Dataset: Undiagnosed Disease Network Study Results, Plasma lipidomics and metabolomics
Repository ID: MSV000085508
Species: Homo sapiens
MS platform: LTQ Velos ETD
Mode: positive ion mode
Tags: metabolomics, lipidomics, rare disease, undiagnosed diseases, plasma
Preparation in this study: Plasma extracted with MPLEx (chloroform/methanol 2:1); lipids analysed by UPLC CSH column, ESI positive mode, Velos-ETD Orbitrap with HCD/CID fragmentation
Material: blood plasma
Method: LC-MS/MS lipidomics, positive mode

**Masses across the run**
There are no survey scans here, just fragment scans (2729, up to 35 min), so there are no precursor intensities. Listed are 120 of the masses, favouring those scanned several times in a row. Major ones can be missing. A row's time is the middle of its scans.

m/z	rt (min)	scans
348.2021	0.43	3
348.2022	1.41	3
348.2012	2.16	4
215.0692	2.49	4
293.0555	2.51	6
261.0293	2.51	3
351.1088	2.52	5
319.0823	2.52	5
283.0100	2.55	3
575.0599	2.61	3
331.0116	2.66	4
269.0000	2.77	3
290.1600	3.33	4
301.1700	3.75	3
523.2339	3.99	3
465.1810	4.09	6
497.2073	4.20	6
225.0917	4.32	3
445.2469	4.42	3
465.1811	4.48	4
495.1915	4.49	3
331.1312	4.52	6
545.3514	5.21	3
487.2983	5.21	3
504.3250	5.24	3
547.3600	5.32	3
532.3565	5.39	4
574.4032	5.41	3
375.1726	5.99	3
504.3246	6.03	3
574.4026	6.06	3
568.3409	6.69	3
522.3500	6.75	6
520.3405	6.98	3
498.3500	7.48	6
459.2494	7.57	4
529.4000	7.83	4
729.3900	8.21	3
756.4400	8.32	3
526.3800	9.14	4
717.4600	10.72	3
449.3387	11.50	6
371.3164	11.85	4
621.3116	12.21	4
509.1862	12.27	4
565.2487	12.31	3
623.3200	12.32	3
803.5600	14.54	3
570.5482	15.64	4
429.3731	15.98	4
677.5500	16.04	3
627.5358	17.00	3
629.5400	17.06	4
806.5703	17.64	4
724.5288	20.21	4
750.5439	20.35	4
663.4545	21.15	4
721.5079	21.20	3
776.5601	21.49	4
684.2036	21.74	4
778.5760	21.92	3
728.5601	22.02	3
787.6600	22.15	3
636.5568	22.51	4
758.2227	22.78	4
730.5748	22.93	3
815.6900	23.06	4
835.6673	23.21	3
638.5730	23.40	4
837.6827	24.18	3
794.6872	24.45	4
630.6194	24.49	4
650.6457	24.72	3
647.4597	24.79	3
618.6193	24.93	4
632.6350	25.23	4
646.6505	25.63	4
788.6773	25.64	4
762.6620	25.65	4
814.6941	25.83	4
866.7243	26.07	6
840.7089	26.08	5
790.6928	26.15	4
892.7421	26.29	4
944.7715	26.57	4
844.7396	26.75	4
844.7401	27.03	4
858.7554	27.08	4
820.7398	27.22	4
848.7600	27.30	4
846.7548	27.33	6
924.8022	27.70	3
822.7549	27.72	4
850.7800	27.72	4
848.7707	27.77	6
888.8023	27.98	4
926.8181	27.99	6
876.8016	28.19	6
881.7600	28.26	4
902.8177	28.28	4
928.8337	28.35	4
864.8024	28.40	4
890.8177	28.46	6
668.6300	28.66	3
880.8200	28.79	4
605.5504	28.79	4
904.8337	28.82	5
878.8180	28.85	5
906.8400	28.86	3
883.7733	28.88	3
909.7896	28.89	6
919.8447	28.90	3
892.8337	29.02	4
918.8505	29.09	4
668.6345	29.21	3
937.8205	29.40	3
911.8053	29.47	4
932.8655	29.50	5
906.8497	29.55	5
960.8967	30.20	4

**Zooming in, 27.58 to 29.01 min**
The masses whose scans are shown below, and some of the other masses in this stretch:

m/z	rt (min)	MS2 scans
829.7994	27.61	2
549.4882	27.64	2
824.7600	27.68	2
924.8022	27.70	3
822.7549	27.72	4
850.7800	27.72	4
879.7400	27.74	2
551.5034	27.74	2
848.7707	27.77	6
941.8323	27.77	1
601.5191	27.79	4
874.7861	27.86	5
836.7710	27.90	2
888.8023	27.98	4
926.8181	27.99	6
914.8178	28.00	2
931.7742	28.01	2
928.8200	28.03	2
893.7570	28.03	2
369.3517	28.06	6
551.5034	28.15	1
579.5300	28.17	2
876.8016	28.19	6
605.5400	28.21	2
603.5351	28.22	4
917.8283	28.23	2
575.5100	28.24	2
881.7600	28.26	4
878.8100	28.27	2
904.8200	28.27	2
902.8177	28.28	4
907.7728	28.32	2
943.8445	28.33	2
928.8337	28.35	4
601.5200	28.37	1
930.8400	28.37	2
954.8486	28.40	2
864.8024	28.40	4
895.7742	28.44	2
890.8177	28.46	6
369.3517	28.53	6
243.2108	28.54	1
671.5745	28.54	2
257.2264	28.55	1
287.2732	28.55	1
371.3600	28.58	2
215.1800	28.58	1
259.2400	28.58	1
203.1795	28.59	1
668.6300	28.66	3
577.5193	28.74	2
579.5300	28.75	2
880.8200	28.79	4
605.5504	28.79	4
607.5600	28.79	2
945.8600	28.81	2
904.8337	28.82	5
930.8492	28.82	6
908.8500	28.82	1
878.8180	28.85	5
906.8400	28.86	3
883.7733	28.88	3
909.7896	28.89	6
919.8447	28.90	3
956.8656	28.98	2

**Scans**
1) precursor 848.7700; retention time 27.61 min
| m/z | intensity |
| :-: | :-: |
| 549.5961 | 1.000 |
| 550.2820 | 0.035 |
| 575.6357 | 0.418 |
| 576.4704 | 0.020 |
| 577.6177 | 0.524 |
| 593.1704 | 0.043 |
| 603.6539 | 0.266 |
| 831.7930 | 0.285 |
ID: Tentative composition C53H102NO6+.

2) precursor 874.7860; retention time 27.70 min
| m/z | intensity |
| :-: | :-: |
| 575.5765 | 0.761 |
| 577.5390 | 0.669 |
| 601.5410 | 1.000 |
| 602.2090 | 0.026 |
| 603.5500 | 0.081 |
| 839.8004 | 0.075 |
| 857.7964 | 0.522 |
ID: Tentative composition C55H104NO6+.

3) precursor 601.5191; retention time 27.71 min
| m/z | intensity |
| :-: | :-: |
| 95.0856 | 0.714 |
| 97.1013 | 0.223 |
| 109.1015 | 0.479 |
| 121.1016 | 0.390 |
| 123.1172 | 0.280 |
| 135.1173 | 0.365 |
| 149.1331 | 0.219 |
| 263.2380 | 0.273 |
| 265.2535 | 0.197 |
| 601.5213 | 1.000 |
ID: Ion C39H69O4+, likely [M+H-H2O]+ of C39H70O5; structure open.

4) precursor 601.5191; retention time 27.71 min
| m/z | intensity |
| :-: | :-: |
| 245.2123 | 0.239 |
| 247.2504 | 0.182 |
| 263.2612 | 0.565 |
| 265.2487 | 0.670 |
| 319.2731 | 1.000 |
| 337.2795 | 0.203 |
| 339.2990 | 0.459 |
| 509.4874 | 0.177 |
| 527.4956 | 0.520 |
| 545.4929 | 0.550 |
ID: Tentative composition C39H69O4+.

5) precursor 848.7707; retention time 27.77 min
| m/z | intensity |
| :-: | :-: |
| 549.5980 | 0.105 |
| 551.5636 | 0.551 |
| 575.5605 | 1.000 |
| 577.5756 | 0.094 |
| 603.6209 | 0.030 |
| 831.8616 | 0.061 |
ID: Composition C53H102NO6+; not identified further. This scan alone may not settle the call.

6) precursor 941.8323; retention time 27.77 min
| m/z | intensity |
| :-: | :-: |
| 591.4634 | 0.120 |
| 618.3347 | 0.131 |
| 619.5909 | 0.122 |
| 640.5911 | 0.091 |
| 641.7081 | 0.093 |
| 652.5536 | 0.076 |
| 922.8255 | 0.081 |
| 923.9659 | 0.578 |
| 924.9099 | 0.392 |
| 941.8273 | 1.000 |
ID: Tentative composition C59H109N2O6+. This ion alone may not settle the call.

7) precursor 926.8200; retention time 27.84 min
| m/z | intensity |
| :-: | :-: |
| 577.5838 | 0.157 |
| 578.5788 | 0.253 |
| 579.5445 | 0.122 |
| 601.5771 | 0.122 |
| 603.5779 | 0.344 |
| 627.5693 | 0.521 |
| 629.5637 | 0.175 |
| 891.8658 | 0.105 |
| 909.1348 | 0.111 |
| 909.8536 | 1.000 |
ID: Composition C59H108NO6+; not identified further. This scan alone may not settle the call.

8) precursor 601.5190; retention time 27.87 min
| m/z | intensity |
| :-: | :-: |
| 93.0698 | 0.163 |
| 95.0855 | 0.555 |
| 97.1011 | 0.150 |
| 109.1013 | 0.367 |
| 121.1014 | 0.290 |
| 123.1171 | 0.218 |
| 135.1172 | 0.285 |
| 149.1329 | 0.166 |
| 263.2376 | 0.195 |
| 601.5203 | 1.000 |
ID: Ion C39H69O4+, likely [M+H-H2O]+ of C39H70O5; structure open.

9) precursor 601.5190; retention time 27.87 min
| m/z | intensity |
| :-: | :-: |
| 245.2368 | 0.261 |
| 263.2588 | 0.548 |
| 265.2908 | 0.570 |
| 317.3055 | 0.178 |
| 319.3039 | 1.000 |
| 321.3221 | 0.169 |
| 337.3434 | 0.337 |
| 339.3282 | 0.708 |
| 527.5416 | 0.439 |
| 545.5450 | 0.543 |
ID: Tentative composition C39H69O4+.

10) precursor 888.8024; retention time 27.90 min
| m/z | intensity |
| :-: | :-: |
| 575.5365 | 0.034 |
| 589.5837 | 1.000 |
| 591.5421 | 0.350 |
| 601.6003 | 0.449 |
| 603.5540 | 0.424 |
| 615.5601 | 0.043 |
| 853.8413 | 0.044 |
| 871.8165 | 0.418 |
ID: Tentative composition C56H106NO6+. This scan alone may not settle the call.

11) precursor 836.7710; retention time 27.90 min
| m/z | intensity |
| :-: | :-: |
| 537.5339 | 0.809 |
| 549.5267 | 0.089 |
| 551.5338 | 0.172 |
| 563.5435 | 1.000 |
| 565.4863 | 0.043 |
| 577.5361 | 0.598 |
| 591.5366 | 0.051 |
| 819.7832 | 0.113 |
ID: Tentative composition C52H102NO6+. This scan alone may not settle the call.

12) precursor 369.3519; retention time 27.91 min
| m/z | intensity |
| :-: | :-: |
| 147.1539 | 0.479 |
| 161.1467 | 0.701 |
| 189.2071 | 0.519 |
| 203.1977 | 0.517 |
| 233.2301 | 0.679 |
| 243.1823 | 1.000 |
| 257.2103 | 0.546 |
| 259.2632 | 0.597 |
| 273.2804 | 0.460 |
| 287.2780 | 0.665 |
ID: Tentative composition C27H45+. This scan alone may not settle the call. Much of the strong signal is not assigned to this ion.

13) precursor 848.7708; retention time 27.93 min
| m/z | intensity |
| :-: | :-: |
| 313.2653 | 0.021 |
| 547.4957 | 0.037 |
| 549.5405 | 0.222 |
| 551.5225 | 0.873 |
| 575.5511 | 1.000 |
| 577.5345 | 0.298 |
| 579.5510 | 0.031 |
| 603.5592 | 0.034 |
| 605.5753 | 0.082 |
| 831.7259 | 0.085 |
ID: Composition C53H102NO6+; not identified further. This scan alone may not settle the call.

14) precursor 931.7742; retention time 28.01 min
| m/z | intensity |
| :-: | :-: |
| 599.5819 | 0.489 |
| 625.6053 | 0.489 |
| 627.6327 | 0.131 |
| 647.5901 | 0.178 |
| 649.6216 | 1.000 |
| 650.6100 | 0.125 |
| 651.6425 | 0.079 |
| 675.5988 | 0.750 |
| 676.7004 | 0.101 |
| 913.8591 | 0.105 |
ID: Composition C59H104NaO6+; not identified further. This scan alone may not settle the call.

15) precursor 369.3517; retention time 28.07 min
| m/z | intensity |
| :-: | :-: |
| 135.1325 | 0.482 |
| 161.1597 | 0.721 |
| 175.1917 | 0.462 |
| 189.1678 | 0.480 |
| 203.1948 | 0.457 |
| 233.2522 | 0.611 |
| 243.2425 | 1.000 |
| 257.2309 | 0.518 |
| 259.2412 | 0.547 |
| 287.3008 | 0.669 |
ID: Tentative composition C27H45+. This scan alone may not settle the call. Much of the strong signal is not assigned to this ion.

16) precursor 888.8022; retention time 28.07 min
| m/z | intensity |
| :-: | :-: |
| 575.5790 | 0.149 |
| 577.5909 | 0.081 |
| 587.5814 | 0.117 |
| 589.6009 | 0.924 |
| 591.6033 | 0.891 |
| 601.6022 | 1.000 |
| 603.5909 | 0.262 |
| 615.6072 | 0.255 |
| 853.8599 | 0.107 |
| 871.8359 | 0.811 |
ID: Tentative composition C56H106NO6+.

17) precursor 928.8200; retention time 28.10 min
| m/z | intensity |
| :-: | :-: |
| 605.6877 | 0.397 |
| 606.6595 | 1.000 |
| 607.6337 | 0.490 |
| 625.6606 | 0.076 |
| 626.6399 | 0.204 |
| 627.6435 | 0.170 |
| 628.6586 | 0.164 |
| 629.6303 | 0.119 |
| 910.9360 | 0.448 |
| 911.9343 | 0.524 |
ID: Tentative composition C59H108NO6+. The selected precursor is its M+2 isotope peak.

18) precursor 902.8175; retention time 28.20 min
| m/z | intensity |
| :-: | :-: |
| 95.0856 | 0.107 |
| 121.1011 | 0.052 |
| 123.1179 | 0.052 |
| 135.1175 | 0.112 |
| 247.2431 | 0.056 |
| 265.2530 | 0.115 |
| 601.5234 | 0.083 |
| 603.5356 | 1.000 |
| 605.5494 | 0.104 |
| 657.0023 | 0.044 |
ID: triacylglycerol; TG 54:3; C57H104O6; [M+NH4]+.

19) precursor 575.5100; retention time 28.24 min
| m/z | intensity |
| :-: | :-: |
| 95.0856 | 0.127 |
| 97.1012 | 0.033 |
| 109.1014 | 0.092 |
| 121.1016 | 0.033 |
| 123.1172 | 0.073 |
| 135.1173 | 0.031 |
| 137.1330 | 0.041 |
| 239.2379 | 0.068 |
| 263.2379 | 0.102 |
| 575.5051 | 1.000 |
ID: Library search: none. No confident formula. By mass alone: 137.1330 C10H17+, 123.1172 C9H15+, 121.1016 C9H13+, 109.1014 C8H13+, 95.0856 C7H11+.

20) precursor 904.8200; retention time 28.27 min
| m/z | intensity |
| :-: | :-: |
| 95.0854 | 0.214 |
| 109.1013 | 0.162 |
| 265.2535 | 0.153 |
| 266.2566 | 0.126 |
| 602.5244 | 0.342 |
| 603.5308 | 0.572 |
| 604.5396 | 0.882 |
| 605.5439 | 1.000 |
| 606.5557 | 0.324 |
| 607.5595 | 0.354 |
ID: Tentative composition C57H108NO6+. The selected precursor is its M+2 isotope peak.

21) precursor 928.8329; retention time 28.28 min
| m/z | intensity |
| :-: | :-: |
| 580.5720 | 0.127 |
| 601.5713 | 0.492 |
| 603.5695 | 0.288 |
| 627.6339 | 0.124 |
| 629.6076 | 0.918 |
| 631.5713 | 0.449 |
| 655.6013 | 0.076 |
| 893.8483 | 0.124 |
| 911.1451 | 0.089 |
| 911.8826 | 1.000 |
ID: Tentative composition C59H110NO6+. This scan alone may not settle the call.

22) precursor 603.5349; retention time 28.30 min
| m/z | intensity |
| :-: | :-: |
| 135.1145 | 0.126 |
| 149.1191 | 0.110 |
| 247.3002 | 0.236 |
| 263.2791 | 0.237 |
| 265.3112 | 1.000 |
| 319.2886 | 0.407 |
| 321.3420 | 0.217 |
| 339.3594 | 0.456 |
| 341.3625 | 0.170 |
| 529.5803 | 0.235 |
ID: Tentative composition C39H71O4+.

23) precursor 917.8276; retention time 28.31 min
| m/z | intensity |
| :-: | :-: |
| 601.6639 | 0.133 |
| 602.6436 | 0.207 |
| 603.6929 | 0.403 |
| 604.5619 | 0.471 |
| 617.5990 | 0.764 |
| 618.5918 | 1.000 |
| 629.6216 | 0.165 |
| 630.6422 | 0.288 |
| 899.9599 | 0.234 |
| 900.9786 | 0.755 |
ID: Tentative composition C57H109N2O6+. This ion alone may not settle the call.

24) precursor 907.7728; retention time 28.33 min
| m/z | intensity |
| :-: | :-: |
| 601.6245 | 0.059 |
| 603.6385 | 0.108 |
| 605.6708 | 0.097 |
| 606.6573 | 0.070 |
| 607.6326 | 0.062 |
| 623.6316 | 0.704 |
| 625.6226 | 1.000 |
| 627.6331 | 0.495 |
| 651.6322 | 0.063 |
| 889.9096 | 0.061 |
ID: Appears at about the same time as scan 18, and the two masses fit one molecule, C57H104O6, as [M+NH4]+ there and [M+Na]+ here. The ion is then C57H104NaO6+.

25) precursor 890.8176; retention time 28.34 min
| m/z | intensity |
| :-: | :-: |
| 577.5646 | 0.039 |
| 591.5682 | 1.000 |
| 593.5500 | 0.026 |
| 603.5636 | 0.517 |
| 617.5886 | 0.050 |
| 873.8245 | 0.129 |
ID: Tentative composition C56H108NO6+. This scan alone may not settle the call.

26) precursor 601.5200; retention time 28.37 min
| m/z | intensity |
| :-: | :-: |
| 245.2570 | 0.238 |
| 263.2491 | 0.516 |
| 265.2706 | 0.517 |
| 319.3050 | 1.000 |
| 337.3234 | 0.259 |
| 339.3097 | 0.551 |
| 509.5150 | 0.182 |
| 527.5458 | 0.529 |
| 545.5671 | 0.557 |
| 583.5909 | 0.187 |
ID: Tentative composition C39H69O4+. Much of the strong signal is not assigned to this ion.

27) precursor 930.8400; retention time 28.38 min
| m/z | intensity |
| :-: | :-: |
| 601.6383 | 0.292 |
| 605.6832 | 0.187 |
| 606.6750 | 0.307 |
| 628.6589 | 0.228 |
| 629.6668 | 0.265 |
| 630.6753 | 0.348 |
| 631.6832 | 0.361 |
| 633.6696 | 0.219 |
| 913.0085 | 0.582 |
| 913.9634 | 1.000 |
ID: Tentative composition C59H110NO6+. The selected precursor is its M+2 isotope peak.

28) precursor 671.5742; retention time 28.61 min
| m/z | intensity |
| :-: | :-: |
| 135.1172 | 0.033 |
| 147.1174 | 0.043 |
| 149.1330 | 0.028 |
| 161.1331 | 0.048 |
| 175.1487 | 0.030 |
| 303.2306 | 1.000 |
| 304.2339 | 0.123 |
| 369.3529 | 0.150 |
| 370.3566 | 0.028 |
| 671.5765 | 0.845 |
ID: Tentatively the lipid CE 18:2 (C45H76O2, [M+Na]+).

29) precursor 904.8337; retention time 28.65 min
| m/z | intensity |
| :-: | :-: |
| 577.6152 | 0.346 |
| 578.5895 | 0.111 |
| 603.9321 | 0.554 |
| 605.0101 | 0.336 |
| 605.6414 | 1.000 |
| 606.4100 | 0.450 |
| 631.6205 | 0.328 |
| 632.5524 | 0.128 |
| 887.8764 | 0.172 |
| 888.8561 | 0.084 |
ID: Tentative composition C57H110NO6+.

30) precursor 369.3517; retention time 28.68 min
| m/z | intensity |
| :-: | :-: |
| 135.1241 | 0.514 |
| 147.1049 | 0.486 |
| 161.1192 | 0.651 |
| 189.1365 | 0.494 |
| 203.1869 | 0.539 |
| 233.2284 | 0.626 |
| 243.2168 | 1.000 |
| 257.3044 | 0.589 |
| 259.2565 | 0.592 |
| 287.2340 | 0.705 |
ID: Composition C27H45+; not identified further. This scan alone may not settle the call. Much of the strong signal is not assigned to this ion.

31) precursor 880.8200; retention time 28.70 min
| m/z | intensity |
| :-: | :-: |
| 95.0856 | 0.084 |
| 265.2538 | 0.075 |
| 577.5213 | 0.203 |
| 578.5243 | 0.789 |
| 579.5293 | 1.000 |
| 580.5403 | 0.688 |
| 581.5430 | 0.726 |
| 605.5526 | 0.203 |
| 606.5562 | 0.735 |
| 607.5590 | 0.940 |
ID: Tentative composition C55H108NO6+. The selected precursor is its M+2 isotope peak.

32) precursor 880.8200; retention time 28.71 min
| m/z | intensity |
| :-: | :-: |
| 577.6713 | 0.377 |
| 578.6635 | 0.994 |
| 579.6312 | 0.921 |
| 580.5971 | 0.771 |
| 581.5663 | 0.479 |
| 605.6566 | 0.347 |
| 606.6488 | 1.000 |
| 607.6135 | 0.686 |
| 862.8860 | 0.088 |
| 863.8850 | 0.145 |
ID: Tentative composition C55H108NO6+. The selected precursor is its M+2 isotope peak.

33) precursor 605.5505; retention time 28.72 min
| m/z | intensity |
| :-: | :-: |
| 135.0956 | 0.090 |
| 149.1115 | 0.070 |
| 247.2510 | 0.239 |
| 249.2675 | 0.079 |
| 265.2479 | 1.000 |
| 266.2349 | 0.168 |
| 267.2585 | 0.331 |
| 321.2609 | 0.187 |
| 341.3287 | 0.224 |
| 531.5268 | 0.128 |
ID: Tentative composition C39H73O4+.

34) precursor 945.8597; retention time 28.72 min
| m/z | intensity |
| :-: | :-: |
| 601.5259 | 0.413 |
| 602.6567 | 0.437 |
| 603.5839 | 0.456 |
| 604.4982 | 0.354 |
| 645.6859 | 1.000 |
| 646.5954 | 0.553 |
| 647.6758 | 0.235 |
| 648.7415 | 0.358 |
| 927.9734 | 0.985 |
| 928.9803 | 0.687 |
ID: Tentative composition C59H113N2O6+. This ion alone may not settle the call.

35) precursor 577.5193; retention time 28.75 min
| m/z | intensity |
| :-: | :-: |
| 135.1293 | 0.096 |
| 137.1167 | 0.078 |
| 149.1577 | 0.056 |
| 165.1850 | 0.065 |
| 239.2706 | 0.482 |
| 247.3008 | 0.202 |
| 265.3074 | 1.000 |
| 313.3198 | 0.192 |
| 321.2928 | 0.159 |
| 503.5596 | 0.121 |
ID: Composition C37H69O4+; not identified further. This scan alone may not settle the call.

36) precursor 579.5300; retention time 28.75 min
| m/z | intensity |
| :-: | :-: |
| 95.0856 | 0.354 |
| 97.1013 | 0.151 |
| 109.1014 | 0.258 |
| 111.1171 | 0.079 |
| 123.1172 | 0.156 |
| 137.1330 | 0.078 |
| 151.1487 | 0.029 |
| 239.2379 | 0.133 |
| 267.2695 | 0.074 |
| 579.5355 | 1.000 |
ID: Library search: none. No confident formula. By mass alone: 123.1172 C9H15+, 111.1171 C8H15+, 109.1014 C8H13+, 97.1013 C7H13+, 95.0856 C7H11+.

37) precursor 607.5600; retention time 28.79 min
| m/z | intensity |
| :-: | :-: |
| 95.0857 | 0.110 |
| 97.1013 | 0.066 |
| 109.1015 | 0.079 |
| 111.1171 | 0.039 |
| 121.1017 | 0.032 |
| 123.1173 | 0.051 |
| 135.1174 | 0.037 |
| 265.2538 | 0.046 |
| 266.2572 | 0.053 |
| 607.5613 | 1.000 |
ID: Tentative composition C39H73O4+. The selected precursor is its M+2 isotope peak.

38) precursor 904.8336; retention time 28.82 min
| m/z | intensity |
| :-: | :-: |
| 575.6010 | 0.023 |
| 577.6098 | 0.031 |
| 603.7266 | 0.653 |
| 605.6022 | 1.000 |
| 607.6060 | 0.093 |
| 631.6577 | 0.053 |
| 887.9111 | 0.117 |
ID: Composition C57H110NO6+; not identified further. This scan alone may not settle the call.

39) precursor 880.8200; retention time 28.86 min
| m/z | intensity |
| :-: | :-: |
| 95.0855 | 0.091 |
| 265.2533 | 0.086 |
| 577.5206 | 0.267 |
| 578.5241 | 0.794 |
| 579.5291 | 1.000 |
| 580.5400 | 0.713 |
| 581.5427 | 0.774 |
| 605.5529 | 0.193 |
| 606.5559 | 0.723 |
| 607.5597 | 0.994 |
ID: Composition C55H108NO6+; not identified further. The selected precursor is its M+2 isotope peak.

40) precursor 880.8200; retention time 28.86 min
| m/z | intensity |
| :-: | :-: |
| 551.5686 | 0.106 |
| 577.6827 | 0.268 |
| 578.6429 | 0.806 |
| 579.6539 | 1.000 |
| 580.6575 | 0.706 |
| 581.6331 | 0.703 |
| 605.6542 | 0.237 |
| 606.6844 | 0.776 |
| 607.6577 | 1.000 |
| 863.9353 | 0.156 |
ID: Tentative composition C55H108NO6+. The selected precursor is its M+2 isotope peak.

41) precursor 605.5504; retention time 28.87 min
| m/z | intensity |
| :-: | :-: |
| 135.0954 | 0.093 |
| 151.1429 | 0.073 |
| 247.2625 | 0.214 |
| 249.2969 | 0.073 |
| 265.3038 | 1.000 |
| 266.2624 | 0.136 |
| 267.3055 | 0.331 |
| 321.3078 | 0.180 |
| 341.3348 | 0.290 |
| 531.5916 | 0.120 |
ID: Composition C39H73O4+; not identified further. This scan alone may not settle the call.

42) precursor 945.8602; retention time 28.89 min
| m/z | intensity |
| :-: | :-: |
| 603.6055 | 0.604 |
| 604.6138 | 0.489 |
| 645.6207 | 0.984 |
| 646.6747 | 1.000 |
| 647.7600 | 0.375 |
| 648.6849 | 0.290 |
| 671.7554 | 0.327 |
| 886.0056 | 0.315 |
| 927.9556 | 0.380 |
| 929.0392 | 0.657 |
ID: Tentative composition C59H113N2O6+. This ion alone may not settle the call.

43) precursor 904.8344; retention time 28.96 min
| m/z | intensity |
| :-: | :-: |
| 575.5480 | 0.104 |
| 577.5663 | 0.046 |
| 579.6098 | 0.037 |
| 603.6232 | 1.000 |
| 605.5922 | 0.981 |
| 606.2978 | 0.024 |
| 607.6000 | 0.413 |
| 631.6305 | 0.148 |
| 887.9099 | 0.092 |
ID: Composition C57H110NO6+; not identified further. This scan alone may not settle the call.

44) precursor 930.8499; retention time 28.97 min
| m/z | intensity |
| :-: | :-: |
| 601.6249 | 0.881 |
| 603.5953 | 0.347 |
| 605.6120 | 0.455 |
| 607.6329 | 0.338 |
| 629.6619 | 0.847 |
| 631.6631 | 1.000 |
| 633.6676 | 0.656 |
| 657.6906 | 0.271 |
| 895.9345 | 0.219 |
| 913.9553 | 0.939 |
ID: Composition C59H112NO6+; not identified further.

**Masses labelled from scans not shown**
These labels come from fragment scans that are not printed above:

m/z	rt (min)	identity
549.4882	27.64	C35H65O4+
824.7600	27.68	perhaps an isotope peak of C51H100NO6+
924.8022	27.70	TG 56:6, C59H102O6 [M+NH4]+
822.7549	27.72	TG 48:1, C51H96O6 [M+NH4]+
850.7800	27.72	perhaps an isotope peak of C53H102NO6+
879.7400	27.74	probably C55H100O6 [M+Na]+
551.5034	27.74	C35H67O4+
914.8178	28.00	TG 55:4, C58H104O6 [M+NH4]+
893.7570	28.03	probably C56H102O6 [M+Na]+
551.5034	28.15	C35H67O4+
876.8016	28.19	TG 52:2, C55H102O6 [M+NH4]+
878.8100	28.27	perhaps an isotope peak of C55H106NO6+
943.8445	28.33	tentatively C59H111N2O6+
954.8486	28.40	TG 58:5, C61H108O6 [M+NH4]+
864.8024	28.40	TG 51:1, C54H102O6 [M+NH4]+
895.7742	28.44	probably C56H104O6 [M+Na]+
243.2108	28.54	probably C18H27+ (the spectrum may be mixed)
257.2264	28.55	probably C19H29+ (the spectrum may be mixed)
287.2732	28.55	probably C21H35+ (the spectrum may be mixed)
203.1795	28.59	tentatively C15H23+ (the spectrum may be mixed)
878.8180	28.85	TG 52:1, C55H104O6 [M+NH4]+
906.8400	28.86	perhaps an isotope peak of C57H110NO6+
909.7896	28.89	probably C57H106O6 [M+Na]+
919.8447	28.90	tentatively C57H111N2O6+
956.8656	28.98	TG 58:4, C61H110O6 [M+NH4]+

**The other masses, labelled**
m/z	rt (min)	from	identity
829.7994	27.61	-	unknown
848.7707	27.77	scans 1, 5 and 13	tentatively C53H102NO6+
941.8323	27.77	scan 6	tentatively C59H109N2O6+
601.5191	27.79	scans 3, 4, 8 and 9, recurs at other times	probably C39H70O5 [M+H-H2O]+ (perhaps background, or a peak's tail)
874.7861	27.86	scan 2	tentatively C55H104NO6+
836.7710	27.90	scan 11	tentatively C52H102NO6+
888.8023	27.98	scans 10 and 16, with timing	probably [M+NH4]+ of the molecule that gives 893.7570 (C56H102O6)
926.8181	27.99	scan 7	probably C59H108NO6+
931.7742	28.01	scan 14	probably C59H104NaO6+
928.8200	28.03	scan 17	perhaps an isotope peak of C59H108NO6+
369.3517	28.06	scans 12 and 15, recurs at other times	tentatively C27H45+ (the spectrum may be mixed) (perhaps background, or a peak's tail)
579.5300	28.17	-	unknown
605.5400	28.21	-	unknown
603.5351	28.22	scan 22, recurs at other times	tentatively C39H71O4+ (perhaps background, or a peak's tail)
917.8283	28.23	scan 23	tentatively C57H109N2O6+
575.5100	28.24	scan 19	unknown
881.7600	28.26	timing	probably [M+Na]+ of the molecule that gives 876.8016 (TG 52:2)
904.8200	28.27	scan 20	perhaps an isotope peak of C57H108NO6+
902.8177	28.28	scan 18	TG 54:3, C57H104O6 [M+NH4]+
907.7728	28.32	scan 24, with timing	probably [M+Na]+ of the molecule that gives 902.8177 (TG 54:3)
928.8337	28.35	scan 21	tentatively C59H110NO6+
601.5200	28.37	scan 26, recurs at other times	tentatively C39H69O4+ (the spectrum may be mixed) (perhaps background, or a peak's tail)
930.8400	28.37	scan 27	perhaps an isotope peak of C59H110NO6+
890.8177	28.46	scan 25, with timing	probably [M+NH4]+ of the molecule that gives 895.7742 (C56H104O6)
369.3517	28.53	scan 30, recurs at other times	probably C27H45+ (the spectrum may be mixed) (perhaps background, or a peak's tail)
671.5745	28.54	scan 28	tentatively CE 18:2, C45H76O2 [M+Na]+
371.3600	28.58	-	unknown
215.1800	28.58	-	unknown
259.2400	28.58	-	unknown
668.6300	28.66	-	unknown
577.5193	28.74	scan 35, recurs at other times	probably C37H69O4+ (perhaps background, or a peak's tail)
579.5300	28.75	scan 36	unknown
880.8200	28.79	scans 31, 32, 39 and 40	perhaps an isotope peak of C55H108NO6+
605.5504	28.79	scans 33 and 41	tentatively C39H73O4+
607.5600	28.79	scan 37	perhaps an isotope peak of C39H73O4+
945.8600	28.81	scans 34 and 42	tentatively C59H113N2O6+
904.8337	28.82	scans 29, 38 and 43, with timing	probably [M+NH4]+ of the molecule that gives 909.7896 (C57H106O6)
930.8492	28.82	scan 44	probably C59H112NO6+
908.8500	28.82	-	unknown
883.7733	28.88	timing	probably [M+Na]+ of the molecule that gives 878.8180 (TG 52:1)

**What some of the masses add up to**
- At 28.03 min, 2 masses probably come from one molecule, C56H102O6: 893.7570 [M+Na]+ and 888.8023 [M+NH4]+.
- At 28.19 min, 2 masses probably come from one molecule, TG 52:2 (C55H102O6): 876.8016 [M+NH4]+ and 881.7600 [M+Na]+.
- At 28.28 min, 2 masses probably come from one molecule, TG 54:3 (C57H104O6): 902.8177 [M+NH4]+ and 907.7728 [M+Na]+.
- At 28.44 min, 2 masses probably come from one molecule, C56H104O6: 895.7742 [M+Na]+ and 890.8177 [M+NH4]+.
- At 28.85 min, 2 masses probably come from one molecule, TG 52:1 (C55H104O6): 878.8180 [M+NH4]+ and 883.7733 [M+Na]+.
- At 28.89 min, 2 masses probably come from one molecule, C57H106O6: 909.7896 [M+Na]+ and 904.8337 [M+NH4]+.